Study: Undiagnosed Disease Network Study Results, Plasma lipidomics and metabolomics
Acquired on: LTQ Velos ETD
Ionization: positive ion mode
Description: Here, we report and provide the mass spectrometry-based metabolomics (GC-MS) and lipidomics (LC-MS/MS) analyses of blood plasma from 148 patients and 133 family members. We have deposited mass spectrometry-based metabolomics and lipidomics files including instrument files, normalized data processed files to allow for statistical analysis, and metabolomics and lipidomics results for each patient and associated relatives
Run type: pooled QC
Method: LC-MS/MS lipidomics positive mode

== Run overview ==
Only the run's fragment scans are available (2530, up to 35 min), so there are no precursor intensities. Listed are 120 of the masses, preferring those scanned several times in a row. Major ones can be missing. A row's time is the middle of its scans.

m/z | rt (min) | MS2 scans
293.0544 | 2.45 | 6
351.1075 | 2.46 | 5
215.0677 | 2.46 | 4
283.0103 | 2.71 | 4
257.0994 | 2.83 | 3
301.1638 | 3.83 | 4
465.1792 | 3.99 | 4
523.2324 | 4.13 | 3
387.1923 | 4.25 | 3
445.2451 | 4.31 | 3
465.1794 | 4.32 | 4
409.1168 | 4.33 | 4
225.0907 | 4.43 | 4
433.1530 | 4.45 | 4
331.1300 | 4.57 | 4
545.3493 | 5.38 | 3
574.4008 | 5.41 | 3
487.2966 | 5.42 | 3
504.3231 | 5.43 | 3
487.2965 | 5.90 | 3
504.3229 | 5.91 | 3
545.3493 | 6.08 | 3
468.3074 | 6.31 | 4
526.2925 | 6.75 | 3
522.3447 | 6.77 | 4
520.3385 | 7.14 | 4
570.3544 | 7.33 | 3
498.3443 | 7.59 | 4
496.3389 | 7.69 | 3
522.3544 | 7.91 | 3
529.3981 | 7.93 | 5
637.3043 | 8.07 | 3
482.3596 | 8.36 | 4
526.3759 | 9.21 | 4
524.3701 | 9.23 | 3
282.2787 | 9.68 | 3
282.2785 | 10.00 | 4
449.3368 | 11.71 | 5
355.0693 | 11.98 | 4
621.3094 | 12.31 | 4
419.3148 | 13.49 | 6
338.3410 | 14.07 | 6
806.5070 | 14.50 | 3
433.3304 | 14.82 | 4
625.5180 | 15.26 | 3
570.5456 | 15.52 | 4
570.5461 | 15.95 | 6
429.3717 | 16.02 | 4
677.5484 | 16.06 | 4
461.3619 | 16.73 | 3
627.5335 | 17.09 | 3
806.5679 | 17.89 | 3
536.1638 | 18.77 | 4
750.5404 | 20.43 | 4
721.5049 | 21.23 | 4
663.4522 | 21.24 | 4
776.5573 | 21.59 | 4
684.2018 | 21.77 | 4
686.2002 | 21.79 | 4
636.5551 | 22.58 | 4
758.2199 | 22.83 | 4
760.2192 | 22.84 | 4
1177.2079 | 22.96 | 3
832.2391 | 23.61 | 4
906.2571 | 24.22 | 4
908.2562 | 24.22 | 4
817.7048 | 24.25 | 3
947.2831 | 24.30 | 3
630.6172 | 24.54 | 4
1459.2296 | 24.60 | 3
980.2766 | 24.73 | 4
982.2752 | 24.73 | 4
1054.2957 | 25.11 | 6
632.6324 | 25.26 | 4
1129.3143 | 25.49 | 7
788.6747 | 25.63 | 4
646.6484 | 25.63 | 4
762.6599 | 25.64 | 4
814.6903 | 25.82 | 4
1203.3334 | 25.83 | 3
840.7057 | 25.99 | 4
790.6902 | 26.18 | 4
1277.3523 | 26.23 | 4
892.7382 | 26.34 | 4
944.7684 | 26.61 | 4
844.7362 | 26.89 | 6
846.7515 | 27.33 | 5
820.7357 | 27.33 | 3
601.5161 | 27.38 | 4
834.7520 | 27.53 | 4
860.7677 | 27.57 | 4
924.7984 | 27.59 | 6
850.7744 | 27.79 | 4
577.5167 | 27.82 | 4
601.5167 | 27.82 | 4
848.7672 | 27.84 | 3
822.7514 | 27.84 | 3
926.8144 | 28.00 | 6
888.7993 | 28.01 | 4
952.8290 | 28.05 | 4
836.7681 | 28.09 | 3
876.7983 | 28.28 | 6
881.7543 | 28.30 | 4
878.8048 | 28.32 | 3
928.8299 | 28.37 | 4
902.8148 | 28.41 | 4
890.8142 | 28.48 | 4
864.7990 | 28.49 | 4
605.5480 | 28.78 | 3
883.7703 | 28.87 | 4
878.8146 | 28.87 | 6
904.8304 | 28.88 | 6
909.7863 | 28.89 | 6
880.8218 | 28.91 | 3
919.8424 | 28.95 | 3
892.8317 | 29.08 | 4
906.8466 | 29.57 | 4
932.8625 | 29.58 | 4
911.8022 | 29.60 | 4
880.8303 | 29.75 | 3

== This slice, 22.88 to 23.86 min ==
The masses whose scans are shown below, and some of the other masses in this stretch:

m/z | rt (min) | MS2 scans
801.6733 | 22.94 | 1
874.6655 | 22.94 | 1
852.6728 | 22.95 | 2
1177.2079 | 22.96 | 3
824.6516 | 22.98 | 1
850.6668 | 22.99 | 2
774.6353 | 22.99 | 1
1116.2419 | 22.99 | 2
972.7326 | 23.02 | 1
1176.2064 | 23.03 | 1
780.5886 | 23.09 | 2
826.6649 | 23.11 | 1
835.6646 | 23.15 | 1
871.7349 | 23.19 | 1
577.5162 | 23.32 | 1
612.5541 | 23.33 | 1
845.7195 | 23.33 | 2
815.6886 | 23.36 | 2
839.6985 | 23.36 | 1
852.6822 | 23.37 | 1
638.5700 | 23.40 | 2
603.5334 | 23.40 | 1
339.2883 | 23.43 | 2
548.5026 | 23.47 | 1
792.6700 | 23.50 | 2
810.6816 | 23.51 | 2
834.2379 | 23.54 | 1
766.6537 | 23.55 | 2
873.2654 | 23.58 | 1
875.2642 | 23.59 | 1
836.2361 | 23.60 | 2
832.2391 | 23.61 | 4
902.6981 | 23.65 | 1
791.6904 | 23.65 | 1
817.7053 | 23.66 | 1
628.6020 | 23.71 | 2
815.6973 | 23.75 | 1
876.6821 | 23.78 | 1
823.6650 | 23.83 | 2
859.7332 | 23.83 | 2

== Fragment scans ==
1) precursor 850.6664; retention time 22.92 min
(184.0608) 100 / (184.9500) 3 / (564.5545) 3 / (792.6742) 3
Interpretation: A weak lead: PC 42:3, C50H94NO8P, [M+H-H2O]+. Estimated probability 0.61.
Assigned peaks: 184.0608 C8H10NO4+

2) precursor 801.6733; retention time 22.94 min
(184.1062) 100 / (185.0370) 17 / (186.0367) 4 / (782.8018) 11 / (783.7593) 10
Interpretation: Best ion formula, uncertain: C46H92N2O6P+. What was isolated is the M+2 isotope of that ion.

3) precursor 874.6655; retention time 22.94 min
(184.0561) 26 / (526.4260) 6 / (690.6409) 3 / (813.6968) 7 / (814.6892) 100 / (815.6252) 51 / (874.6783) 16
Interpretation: Best ion formula, uncertain: C52H93NO7P+. A better scan would help confirm this.

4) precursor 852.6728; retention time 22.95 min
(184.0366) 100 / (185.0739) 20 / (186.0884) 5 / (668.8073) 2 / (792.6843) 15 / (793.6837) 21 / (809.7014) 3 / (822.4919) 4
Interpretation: A weak lead: PC O-42:5, C50H92NO7P, [M+H]+. What was isolated is the M+2 isotope of that ion. Estimated probability 0.64.

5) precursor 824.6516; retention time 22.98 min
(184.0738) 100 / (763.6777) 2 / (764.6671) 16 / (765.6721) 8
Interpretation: Level 3: PC O-40:4 | C48H90NO7P | [M+H]+. Only the total of carbons and double bonds is known.
Assigned peaks: 184.0738 C5H15NO4P+

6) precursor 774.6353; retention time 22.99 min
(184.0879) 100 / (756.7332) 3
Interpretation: A weak lead: PC O-36:1, C44H88NO7P, [M+H]+. Estimated probability 0.66.

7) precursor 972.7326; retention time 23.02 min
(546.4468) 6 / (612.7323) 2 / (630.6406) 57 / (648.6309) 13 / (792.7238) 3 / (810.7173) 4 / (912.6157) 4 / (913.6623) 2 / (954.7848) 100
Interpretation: Best ion formula, uncertain: C54H102NO13+. A better scan would help confirm this. Much of the strong signal is not assigned to this ion.

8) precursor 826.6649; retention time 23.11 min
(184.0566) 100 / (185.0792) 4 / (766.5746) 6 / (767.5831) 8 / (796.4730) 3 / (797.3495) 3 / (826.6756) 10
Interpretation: Best ion formula, uncertain: C48H93NO7P+. A better scan would help confirm this.

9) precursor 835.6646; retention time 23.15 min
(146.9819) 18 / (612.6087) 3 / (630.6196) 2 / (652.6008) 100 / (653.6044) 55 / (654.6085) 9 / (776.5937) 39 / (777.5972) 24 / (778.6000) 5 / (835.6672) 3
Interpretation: [M+Na]+ of SM 42:2;O2, C47H93N2O6P. Estimated probability 1.00.
Assigned peaks: 835.6672 precursor; 776.5937 C44H84NNaO6P+ (C3H9N lost); 146.9819 C2H5NaO4P+

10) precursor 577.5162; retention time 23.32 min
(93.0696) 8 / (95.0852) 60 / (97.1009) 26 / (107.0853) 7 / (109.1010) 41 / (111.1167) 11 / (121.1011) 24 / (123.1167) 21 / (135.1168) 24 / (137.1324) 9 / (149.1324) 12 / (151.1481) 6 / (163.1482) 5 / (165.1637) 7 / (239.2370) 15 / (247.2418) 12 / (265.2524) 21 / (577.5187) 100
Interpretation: Composition C37H69O4+; not identified further. Estimated probability 1.00. Class: Glycerolipids.
Assigned peaks: 577.5187 precursor; 265.2524 C18H33O+; 247.2418 C18H31+; 239.2370 C16H31O+; 165.1637 C12H21+; 163.1482 C12H19+; 151.1481 C11H19+; 149.1324 C11H17+; 137.1324 C10H17+; 135.1168 C10H15+; 123.1167 C9H15+; 121.1011 C9H13+; 111.1167 C8H15+; 109.1010 C8H13+; 107.0853 C8H11+; 97.1009 C7H13+; 95.0852 C7H11+; 93.0696 C7H9+

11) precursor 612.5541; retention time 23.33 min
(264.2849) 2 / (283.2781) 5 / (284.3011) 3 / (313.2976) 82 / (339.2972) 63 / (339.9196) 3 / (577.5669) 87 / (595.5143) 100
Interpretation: Composition C37H74NO5+; not identified further. A better scan would help confirm this.

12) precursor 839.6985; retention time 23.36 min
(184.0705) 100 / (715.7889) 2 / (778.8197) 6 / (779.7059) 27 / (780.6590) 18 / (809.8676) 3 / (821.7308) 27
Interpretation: Composition C49H96N2O6P+; not identified further. A better scan would help confirm this.

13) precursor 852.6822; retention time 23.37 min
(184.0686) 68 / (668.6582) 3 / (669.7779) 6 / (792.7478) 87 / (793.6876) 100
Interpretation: Best ion formula, uncertain: C50H95NO7P+. A better scan would help confirm this. Much of the strong signal is not assigned to this ion.

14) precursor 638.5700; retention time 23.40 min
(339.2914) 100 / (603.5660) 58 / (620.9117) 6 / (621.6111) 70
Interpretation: Best ion formula, uncertain: C39H76NO5+. Much of the strong signal is not assigned to this ion.

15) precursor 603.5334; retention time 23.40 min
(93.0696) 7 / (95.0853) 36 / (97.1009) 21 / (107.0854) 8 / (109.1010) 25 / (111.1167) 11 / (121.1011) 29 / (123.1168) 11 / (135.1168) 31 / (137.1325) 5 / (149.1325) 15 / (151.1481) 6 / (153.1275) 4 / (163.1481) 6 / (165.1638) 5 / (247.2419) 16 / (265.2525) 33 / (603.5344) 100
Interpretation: Composition C39H71O4+; not identified further. Estimated probability 1.00. Class: Glycerolipids.
Assigned peaks: 603.5344 precursor; 265.2525 C18H33O+; 247.2419 C18H31+; 165.1638 C12H21+; 163.1481 C12H19+; 153.1275 C10H17O+; 151.1481 C11H19+; 149.1325 C11H17+; 137.1325 C10H17+; 135.1168 C10H15+; 123.1168 C9H15+; 121.1011 C9H13+; 111.1167 C8H15+; 109.1010 C8H13+; 107.0854 C8H11+; 97.1009 C7H13+; 95.0853 C7H11+; 93.0696 C7H9+

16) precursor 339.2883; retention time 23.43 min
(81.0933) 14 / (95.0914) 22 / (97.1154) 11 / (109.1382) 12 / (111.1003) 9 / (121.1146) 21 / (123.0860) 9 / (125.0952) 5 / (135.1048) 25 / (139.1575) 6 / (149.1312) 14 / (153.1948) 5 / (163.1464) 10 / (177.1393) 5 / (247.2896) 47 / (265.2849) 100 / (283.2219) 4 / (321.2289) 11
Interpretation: Best ion formula, uncertain: C21H39O3+. A better scan would help confirm this.

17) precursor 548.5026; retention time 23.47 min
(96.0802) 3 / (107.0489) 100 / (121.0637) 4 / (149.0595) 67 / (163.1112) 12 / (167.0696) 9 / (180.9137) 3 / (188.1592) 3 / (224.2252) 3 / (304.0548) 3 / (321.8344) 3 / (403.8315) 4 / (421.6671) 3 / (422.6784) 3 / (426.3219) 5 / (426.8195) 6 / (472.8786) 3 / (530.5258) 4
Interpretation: [M+NH4]+ of C35H62O3; probably Irganox 1076, CCCCCCCCCCCCCCCCCCOC(=O)CCc1cc(C(C)(C)C)c(O)c(C(C)(C)C)c1 or a near isomer. Estimated probability 0.79. Class: Fatty Acyls.
Assigned peaks: 167.0696 C9H11O3+; 163.1112 C11H15O+; 149.0595 C9H9O2+; 107.0489 C7H7O+

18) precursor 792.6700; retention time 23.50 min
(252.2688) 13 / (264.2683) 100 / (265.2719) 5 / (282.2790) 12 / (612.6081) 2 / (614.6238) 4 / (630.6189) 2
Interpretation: Probably HexCer 42:2;O2, C48H91NO8, as [M+H-H2O]+. Estimated probability 0.82.
Assigned peaks: 614.6238 C42H80NO+ (C6H10O6 lost); 282.2790 C18H36NO+; 264.2683 C18H34N+; 252.2688 C17H34N+

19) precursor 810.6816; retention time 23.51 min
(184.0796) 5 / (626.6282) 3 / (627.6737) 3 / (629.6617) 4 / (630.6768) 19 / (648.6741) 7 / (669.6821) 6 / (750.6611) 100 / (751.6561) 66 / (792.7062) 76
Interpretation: Composition C48H92NO8+; not identified further. A better scan would help confirm this. Much of the strong signal is not assigned to this ion.

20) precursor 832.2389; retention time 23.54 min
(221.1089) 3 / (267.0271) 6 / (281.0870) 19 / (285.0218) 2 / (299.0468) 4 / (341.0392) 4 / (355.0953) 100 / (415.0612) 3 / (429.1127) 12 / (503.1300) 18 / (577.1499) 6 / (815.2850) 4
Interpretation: Likely siloxane background ion. A better scan would help confirm this. Estimated probability 0.93.

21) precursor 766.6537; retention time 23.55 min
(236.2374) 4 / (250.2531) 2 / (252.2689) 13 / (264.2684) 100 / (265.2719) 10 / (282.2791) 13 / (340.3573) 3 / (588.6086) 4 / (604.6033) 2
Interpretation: Ion C46H88NO7+, likely [M+H-H2O]+ of C46H89NO8; structure open. Estimated probability 0.99. Class: Sphingolipids.
Assigned peaks: 588.6086 C40H78NO+ (C6H10O6 lost); 282.2791 C18H36NO+; 264.2684 C18H34N+; 252.2689 C17H34N+; 236.2374 C16H30N+

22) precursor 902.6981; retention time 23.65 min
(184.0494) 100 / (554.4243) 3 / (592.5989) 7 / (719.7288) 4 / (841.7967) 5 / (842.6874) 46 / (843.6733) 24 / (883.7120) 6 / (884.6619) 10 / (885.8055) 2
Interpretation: Best ion formula, uncertain: C54H97NO7P+. A better scan would help confirm this. Estimated probability 0.75.
Assigned peaks: 884.6619 C54H93O7P+•

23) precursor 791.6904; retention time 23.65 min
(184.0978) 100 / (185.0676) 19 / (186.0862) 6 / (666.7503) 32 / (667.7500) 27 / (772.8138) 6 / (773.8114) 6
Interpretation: A weak lead: SM 40:0;O2, C45H93N2O6P, [M+H]+. What was isolated is the M+2 isotope of that ion. Estimated probability 0.60.

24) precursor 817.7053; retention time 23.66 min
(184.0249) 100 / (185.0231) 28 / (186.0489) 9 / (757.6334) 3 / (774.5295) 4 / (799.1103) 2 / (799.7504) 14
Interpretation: Best ion formula, uncertain: C47H96N2O6P+. What was isolated is the M+2 isotope of that ion. Estimated probability 0.50.

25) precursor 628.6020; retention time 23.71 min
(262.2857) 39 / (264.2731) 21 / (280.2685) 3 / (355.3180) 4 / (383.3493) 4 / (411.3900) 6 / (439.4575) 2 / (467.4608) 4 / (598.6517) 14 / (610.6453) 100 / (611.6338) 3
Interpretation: Composition C42H78NO2+; not identified further. A better scan would help confirm this. Much of the strong signal is not assigned to this ion.

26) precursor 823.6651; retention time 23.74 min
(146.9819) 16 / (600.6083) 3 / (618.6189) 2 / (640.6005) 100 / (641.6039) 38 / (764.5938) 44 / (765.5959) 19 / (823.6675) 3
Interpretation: Ion C46H93N2NaO6P+, likely [M+Na]+ of C46H93N2O6P; structure open. Estimated probability 0.89. Class: Sphingolipids.
Assigned peaks: 823.6675 precursor; 764.5938 C43H84NNaO6P+ (C3H9N lost); 146.9819 C2H5NaO4P+

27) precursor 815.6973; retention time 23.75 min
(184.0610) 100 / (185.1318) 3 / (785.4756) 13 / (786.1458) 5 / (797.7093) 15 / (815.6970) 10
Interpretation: Composition C47H96N2O6P+; not identified further. A better scan would help confirm this.

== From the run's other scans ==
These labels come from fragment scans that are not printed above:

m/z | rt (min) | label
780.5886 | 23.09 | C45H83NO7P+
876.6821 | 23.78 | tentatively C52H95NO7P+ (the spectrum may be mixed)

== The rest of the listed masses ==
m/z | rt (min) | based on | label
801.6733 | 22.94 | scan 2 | perhaps an isotope peak of C46H92N2O6P+
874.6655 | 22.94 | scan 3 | tentatively C52H93NO7P+
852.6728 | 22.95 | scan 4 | perhaps an isotope peak of C50H93NO7P+
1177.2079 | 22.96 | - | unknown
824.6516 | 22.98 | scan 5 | PC O-40:4, C48H90NO7P [M+H]+
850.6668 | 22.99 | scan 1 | tentatively PC 42:3, C50H94NO8P [M+H-H2O]+
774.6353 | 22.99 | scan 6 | tentatively PC O-36:1, C44H88NO7P [M+H]+
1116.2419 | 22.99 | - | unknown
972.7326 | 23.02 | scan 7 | tentatively C54H102NO13+ (the spectrum may be mixed)
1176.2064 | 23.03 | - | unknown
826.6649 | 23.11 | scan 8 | tentatively C48H93NO7P+
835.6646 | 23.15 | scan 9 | SM 42:2;O2, C47H93N2O6P [M+Na]+
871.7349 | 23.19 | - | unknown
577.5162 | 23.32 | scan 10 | C37H69O4+
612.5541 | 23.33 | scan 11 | probably C37H74NO5+
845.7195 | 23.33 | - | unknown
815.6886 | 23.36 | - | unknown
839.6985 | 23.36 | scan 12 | probably C49H96N2O6P+
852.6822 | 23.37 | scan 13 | tentatively C50H95NO7P+ (the spectrum may be mixed)
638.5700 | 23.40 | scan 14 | tentatively C39H76NO5+ (the spectrum may be mixed)
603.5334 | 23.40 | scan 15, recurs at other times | C39H71O4+ (perhaps background, or a peak's tail)
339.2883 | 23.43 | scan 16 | tentatively C21H39O3+
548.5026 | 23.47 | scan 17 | likely Irganox 1076 or an isomer, C35H62O3 [M+NH4]+, usually a lab contaminant
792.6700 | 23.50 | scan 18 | likely HexCer 42:2;O2, C48H91NO8 [M+H-H2O]+
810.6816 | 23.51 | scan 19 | probably C48H92NO8+ (the spectrum may be mixed)
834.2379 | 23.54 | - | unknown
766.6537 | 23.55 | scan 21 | probably C46H89NO8 [M+H-H2O]+
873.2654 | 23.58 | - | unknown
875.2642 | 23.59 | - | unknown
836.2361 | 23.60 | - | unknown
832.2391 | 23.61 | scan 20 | probably a siloxane background ion
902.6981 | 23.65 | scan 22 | tentatively C54H97NO7P+
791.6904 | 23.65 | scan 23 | perhaps an isotope peak of C45H94N2O6P+
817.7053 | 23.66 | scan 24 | perhaps an isotope peak of C47H96N2O6P+
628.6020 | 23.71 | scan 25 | probably C42H78NO2+ (the spectrum may be mixed)
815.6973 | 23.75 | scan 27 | probably C47H96N2O6P+
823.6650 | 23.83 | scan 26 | probably C46H93N2O6P [M+Na]+
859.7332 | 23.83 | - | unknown